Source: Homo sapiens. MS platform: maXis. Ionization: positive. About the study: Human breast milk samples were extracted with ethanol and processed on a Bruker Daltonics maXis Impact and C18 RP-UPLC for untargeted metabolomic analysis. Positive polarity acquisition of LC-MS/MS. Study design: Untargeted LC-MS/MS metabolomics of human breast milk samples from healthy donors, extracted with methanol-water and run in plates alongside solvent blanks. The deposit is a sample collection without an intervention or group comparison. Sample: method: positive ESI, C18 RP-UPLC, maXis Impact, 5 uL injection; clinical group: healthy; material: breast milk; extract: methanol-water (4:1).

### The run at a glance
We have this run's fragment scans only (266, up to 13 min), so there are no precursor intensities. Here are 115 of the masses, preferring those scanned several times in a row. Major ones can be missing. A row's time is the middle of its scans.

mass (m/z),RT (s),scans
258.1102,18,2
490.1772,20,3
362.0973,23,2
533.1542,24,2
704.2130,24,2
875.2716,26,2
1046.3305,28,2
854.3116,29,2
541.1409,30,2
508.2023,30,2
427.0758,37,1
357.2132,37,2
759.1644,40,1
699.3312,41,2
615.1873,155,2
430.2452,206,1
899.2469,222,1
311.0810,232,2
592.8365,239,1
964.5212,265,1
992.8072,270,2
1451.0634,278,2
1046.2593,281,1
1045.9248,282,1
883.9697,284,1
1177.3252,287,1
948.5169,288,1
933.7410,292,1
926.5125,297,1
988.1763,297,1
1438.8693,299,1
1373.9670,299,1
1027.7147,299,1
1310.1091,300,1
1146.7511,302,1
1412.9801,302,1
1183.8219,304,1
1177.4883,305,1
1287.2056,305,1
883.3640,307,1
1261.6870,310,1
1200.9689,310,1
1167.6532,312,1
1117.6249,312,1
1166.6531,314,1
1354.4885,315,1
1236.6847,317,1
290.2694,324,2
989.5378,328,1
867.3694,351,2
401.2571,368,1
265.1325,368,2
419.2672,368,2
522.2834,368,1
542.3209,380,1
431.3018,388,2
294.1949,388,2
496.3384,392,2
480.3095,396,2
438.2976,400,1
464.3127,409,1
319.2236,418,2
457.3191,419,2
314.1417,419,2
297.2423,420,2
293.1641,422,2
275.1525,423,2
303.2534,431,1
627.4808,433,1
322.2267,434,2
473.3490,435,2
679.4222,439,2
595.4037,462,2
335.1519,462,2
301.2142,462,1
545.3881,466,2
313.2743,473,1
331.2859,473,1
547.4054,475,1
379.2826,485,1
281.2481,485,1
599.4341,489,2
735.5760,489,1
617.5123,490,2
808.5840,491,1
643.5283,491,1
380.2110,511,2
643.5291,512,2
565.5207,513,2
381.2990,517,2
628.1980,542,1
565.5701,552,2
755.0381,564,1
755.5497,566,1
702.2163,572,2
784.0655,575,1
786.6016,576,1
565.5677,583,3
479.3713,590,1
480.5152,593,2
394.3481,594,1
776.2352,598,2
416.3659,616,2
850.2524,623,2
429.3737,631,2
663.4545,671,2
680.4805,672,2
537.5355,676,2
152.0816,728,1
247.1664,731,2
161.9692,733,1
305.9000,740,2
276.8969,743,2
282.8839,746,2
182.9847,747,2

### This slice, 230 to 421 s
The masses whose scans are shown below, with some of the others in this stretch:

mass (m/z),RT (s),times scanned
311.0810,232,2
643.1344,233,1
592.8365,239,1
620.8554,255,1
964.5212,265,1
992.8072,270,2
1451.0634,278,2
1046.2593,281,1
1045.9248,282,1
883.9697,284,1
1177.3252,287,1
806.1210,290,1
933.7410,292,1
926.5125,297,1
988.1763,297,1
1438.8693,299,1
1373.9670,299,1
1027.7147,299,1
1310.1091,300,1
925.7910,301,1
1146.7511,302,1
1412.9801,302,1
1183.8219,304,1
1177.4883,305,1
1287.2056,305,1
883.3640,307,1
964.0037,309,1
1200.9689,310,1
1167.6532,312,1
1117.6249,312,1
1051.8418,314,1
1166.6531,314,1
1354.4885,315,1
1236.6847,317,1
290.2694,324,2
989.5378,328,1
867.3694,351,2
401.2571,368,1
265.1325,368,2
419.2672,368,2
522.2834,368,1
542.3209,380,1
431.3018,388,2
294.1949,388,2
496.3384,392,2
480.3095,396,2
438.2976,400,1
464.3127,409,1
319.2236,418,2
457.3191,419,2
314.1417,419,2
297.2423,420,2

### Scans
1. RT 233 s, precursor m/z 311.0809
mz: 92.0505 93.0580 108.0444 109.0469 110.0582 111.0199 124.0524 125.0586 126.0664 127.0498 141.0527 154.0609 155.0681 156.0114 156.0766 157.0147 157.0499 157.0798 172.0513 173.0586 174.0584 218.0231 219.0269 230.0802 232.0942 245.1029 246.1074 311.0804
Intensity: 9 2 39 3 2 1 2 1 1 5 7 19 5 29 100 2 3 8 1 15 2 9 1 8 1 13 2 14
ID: [M+H]+ of C12H14N4O4S, probably Sulfadimethoxine, COc1cc(NS(=O)(=O)c2ccc(N)cc2)nc(OC)n1. Likely class: Benzene and substituted derivatives.
Candidates for C12H14N4O4S [M+H]+, with the chance of each: Sulfadimethoxine, COc1cc(NS(=O)(=O)c2ccc(N)cc2)nc(OC)n1, p=0.78; sulphamoprine, COc1cc(OC)nc(NS(=O)(=O)c2ccc(N)cc2)n1, p=0.09; Sulfadoxine, COc1ncnc(NS(=O)(=O)c2ccc(N)cc2)c1OC, p=0.05; none of these, p=0.08
Annotated peaks: 311.0804 C12H15N4O4S+ precursor; 245.1029 C12H13N4O2+; 218.0231 C6H8N3O4S+ from *S(=O)(=O)Nc1cc(OC)nc(OC)n1; 173.0586 C9H7N3O+•; 156.0766 C6H10N3O2+ from *Nc1cc(OC)nc(OC)n1; 156.0114 C6H6NO2S+ from *S(=O)(=O)c1ccc(N)cc1; 154.0609 C6H8N3O2+ from *Nc1cc(OC)nc(OC)n1; 127.0498 C5H7N2O2+; 108.0444 C6H6NO+; 92.0505 C6H6N+ from *c1ccc(N)cc1

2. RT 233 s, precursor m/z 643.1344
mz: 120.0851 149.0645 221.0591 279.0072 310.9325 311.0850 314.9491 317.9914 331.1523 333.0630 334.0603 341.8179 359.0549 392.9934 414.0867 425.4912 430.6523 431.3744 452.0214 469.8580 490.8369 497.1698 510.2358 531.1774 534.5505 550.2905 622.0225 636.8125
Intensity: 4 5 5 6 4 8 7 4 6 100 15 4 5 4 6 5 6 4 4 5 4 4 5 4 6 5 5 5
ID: Appears at about the same time as scan 1, and together they fit one molecule, C12H14N4O4S, as [M+H]+ there and [2M+Na]+ here. So this ion is probably C24H28N8NaO8S2+.
Annotated peaks: 531.1774 C22H27N8O6S+

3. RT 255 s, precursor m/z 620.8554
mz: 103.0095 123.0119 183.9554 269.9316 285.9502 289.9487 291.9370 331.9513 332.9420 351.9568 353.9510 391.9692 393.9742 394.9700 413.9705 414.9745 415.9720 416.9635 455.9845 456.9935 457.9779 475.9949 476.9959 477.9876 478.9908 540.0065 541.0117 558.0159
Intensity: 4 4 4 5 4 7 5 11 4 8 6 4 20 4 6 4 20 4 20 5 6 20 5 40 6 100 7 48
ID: Reads as inorganic or metal-containing ion.

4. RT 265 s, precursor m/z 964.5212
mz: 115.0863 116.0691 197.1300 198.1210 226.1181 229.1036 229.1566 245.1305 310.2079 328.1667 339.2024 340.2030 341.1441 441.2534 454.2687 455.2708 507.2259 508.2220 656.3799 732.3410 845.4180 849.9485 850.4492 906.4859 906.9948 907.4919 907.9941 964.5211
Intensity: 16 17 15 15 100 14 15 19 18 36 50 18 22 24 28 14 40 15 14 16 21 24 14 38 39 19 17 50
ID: Fragments with one fitting formula: 115.0863 C5H11N2O+. Formula: undetermined. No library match.

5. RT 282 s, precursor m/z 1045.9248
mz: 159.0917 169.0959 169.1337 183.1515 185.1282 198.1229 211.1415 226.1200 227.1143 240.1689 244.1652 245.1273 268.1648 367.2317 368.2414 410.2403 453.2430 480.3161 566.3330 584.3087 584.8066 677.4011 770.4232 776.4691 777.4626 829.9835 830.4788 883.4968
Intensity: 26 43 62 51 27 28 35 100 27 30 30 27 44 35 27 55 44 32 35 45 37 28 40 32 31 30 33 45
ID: Fragments with one fitting formula: 169.1337 C9H17N2O+, 159.0917 C10H11N2+. Possible markers: 159.0917 (tryptophan immonium). Formula: undetermined. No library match.

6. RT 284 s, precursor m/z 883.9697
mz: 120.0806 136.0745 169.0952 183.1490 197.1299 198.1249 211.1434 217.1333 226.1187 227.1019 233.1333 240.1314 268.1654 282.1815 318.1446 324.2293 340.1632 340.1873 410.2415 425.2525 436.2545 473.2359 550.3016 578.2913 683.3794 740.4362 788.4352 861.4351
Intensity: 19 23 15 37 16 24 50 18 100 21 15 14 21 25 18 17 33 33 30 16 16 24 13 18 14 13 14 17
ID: Fragments with one fitting formula: 120.0806 C8H10N+. Possible markers: 120.0806 (phenylalanine immonium). Formula: undetermined. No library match.

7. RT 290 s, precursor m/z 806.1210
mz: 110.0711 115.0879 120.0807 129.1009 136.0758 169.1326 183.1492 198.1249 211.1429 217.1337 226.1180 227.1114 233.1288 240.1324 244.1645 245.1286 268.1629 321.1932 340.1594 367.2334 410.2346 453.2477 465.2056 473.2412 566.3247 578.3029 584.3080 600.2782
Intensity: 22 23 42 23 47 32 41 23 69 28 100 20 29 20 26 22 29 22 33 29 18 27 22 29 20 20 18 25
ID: Fragments with one fitting formula: 136.0758 C8H10NO+, 120.0807 C8H10N+, 110.0711 C5H8N3+. Possible markers: 136.0758 (tyrosine immonium), 120.0807 (phenylalanine immonium), 110.0711 (histidine immonium). Formula: undetermined. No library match.

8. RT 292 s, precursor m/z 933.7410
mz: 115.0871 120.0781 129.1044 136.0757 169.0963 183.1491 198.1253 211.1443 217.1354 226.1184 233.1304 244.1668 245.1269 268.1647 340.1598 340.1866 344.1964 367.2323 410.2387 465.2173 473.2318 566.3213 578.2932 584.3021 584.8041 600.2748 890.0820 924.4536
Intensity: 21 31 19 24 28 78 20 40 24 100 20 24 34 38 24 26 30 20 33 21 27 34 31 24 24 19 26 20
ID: Fragments with one fitting formula: 136.0757 C8H10NO+, 115.0871 C5H11N2O+. Possible markers: 136.0757 (tyrosine immonium). Formula: undetermined. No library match.

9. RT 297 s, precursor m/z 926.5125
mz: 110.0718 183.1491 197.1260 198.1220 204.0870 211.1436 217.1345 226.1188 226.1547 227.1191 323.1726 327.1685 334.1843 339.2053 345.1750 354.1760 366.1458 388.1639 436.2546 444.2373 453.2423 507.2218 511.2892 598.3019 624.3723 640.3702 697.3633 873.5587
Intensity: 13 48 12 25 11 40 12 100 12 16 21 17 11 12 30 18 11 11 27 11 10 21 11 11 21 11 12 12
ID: [M+H]+ of C47H75NO17; probably Nystatin, CC1C=CC=CCCC=CC=CC=CC=CC(OC2OC(C)C(O)C(N)C2O)CC2OC(O)(CC(O)C(O)CCC(O)CC(O)CC(O)CC(=O)OC(C)C(C)C1O)CC(O)C2C(=O)O or a near isomer. A better scan would help confirm this.
Candidates for C47H75NO17 [M+H]+, with the chance of each: Nystatin, CC1C=CC=CCCC=CC=CC=CC=CC(OC2OC(C)C(O)C(N)C2O)CC2OC(O)(CC(O)C(O)CCC(O)CC(O)CC(O)CC(=O)OC(C)C(C)C1O)CC(O)C2C(=O)O, p=0.31; Amphotericin A, CC1C=CC=CCCC=CC=CC=CC=CC(OC2OC(C)C(O)C(N)C2O)CC2OC(O)(CC(O)CC(O)C(O)CCC(O)CC(O)CC(=O)OC(C)C(C)C1O)CC(O)C2C(=O)O, p=0.12; CC1C=CC=CCCC=CC=CC=CC=CC(OC2OC(C)C(O)C(N)C2O)CC(O)C(C(=O)O)C(O)CC(=O)CC(O)C(O)CCC(O)CC(O)CC(O)CC(=O)OC(C)C(C)C1O, p=0.05; CC(O)C(C)C1OC(=O)CC(O)CC(O)CC(O)CCC(O)C(O)CC2(O)CC(O)C(C(=O)O)C(CC(OC3OC(C)C(O)C(N)C3O)C=CC=CC=CC=CCCC=CC=CC1C)O2, p=0.04; none of these, p=0.48
Annotated peaks: 697.3633 C32H57O16+; 640.3702 C33H54NO11+; 624.3723 C33H54NO10+; 511.2892 C27H43O9+; 507.2218 C26H35O10+; 453.2423 C31H33O3+; 444.2373 C25H34NO6+; 436.2546 C20H38NO9+; 366.1458 C22H22O5+•; 354.1760 C14H28NO9+; 345.1750 C13H29O10+; 339.2053 C18H29NO5+•; 334.1843 C15H28NO7+; 327.1685 C16H25NO6+•; 323.1726 C17H25NO5+•; 226.1188 C12H18O4+•; 204.0870 C8H14NO5+

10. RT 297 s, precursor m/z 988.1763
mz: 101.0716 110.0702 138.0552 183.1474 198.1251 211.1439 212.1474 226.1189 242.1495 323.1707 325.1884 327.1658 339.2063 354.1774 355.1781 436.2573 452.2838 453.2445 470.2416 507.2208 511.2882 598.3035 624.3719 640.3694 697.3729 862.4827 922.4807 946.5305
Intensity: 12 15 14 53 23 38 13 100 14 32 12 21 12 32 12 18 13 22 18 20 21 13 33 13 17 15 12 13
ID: Fragments with one fitting formula: 138.0552 C7H8NO2+, 101.0716 C4H9N2O+. Formula: undetermined. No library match.

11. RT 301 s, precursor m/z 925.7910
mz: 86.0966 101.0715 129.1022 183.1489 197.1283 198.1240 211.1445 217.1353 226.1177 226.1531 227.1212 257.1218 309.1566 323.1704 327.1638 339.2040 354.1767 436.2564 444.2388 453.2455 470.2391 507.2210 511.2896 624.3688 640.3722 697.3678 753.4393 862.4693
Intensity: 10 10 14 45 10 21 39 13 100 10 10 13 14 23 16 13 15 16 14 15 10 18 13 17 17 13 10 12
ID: Fragments with one fitting formula: 129.1022 C6H13N2O+, 101.0715 C4H9N2O+, 86.0966 C5H12N+. Formula: undetermined. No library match.

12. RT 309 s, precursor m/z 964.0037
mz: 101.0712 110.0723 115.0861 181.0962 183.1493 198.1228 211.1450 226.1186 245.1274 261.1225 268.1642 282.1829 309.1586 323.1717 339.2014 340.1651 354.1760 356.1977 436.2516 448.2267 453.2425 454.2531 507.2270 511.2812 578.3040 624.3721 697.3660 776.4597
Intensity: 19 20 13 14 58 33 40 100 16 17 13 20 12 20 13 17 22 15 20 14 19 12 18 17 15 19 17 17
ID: Fragments with one fitting formula: 115.0861 C5H11N2O+, 101.0712 C4H9N2O+. Formula: undetermined. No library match.

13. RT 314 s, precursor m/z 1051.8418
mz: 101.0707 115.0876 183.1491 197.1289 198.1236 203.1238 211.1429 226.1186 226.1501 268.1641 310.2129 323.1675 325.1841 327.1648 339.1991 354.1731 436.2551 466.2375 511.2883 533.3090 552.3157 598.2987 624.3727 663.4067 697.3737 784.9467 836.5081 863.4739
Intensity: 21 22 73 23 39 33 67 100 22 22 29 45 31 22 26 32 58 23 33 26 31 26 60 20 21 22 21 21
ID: Fragments with one fitting formula: 101.0707 C4H9N2O+. Formula: undetermined. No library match.

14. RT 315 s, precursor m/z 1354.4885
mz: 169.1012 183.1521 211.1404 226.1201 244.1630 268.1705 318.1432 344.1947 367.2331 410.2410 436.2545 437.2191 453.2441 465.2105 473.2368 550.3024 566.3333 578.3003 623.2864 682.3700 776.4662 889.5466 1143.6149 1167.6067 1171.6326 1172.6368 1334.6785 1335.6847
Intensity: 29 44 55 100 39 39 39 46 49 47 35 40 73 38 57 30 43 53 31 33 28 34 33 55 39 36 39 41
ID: Fragments with one fitting formula: 169.1012 C13H13+. Formula: undetermined. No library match.

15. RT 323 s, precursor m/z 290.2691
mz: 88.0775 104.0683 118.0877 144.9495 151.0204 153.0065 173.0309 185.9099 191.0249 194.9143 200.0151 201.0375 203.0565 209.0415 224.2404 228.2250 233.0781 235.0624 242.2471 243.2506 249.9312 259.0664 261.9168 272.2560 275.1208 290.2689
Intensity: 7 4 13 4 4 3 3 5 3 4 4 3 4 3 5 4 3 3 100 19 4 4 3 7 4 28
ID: Best ion formula, uncertain: C16H36NO3+. A better scan would help confirm this.
Annotated peaks: 290.2689 C16H36NO3+ precursor; 242.2471 C15H32NO+

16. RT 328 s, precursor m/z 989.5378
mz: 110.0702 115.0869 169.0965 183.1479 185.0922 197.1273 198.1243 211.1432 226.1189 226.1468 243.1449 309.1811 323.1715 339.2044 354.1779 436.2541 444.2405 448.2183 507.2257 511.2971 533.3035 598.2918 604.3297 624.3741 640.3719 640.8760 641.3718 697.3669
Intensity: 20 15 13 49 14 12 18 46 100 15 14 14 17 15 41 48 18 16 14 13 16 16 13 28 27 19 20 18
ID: Fragments with one fitting formula: 115.0869 C5H11N2O+. Formula: undetermined. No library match.

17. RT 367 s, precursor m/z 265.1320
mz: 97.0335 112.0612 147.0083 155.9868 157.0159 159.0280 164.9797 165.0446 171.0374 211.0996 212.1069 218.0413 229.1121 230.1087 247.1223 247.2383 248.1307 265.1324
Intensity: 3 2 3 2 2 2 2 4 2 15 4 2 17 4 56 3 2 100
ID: Best ion formula, uncertain: C17H17N2O+. A better scan would help confirm this.
Annotated peaks: 265.1324 C17H17N2O+ precursor; 247.1223 C17H15N2+; 212.1069 C14H14NO+; 211.0996 C14H13NO+•

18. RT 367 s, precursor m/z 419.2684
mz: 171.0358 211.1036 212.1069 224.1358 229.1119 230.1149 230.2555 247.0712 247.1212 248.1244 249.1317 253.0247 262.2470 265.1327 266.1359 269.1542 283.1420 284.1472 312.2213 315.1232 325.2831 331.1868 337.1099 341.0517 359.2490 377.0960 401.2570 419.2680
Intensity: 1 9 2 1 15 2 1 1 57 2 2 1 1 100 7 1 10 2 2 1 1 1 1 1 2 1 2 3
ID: Tentative formulas, best first: C19H39N4O4S+, score 0.12. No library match.

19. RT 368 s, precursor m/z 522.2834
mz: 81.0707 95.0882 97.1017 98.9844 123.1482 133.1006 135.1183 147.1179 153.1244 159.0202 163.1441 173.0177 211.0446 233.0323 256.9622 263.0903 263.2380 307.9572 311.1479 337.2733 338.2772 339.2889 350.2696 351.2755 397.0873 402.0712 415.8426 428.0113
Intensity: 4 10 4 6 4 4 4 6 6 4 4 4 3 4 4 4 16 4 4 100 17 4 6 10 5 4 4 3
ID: Best ion formula, uncertain: C24H45NO9P+.
Annotated peaks: 351.2755 C18H39O6+; 350.2696 C21H36NO3+; 339.2889 C21H39O3+; 337.2733 C21H37O3+; 311.1479 C16H23O6+; 263.2380 C18H31O+; 133.1006 C10H13+; 98.9844 H4O4P+

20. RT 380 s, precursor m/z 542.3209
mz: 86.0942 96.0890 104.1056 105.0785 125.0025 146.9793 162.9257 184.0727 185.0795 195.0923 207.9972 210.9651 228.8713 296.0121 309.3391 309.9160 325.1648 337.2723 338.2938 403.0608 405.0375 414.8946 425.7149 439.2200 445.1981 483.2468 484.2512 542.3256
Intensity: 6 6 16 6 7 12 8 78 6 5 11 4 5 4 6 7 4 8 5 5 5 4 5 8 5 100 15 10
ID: Likely the lipid LPC 18:2 (C26H50NO7P, [M+Na]+).
Annotated peaks: 542.3256 C26H50NNaO7P+ precursor; 483.2468 C23H41NaO7P+; 439.2200 C21H37NaO6P+; 207.9972 C3H8NNaO6P+

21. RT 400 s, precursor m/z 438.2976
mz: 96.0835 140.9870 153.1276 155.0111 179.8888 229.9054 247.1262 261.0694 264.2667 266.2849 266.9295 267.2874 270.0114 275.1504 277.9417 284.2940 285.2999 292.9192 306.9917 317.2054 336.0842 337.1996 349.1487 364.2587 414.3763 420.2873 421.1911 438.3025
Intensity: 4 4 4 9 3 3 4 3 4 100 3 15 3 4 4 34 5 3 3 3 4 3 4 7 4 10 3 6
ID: A weak lead: LPE O-16:1, C21H44NO6P, [M+H]+. A better scan would help confirm this.
Annotated peaks: 438.3025 C21H45NO6P+ precursor; 420.2873 C21H43NO5P+; 284.2940 C18H38NO+; 266.2849 C18H36N+; 155.0111 C3H8O5P+; 153.1276 C10H17O+

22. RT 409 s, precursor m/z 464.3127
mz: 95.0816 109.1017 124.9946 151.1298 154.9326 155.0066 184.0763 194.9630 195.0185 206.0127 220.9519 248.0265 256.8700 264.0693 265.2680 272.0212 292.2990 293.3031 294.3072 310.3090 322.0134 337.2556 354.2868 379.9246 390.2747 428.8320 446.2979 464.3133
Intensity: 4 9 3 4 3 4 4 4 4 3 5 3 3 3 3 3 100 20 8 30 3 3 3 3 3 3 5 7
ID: A weak lead: LPE O-18:2, C23H46NO6P, [M+H]+. A better scan would help confirm this.
Annotated peaks: 464.3133 C23H47NO6P+ precursor; 310.3090 C20H40NO+; 292.2990 C20H38N+; 109.1017 C8H13+

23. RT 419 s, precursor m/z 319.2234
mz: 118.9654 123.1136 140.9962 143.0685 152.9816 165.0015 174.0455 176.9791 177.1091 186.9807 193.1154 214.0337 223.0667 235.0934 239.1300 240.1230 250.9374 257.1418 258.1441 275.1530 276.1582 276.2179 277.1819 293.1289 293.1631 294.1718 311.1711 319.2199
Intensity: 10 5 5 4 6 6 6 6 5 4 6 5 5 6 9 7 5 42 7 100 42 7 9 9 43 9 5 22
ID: Best ion formula, uncertain: C18H32NaO3+. Another ion of the same compound would help confirm this. Some main peaks are unassigned, so the spectrum may be mixed.

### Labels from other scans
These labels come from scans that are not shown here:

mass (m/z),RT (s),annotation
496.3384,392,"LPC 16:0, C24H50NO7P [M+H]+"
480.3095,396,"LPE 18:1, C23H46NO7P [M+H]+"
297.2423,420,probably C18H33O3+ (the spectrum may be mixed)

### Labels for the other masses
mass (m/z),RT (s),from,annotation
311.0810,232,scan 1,"likely Sulfadimethoxine, C12H14N4O4S [M+H]+, often an added standard"
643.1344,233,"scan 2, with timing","probably [2M+Na]+ of the molecule that gives 311.0810 (likely Sulfadimethoxine), often an added standard"
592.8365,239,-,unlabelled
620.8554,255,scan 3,probably an inorganic or metal-containing ion
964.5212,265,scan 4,unlabelled
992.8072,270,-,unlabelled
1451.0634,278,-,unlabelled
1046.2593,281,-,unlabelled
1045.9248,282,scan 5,unlabelled
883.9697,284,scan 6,unlabelled
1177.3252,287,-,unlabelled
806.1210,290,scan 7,unlabelled
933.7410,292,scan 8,unlabelled
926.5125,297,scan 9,"likely Nystatin or an isomer, C47H75NO17 [M+H]+"
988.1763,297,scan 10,unlabelled
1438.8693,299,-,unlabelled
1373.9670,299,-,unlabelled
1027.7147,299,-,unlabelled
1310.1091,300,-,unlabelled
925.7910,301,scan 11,unlabelled
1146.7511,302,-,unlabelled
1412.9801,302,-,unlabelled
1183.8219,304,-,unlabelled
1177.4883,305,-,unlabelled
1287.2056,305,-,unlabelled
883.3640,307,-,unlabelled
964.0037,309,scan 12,unlabelled
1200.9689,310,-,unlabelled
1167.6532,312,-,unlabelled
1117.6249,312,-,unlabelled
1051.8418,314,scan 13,unlabelled
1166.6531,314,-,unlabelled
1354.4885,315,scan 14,unlabelled
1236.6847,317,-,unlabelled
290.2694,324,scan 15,tentatively C16H36NO3+
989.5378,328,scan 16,unlabelled
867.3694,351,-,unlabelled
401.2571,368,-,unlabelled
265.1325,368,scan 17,tentatively C17H17N2O+
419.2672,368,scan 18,unlabelled
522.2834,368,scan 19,tentatively C24H45NO9P+
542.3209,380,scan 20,"likely LPC 18:2, C26H50NO7P [M+Na]+"
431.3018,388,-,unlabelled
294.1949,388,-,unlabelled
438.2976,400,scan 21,"tentatively LPE O-16:1, C21H44NO6P [M+H]+"
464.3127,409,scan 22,"tentatively LPE O-18:2, C23H46NO6P [M+H]+"
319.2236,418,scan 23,tentatively C18H32NaO3+ (the spectrum may be mixed)
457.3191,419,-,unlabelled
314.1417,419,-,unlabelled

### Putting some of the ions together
- At 232 s, 2 masses probably come from one molecule, likely Sulfadimethoxine (C12H14N4O4S), often an added standard: 311.0810 [M+H]+ and 643.1344 [2M+Na]+.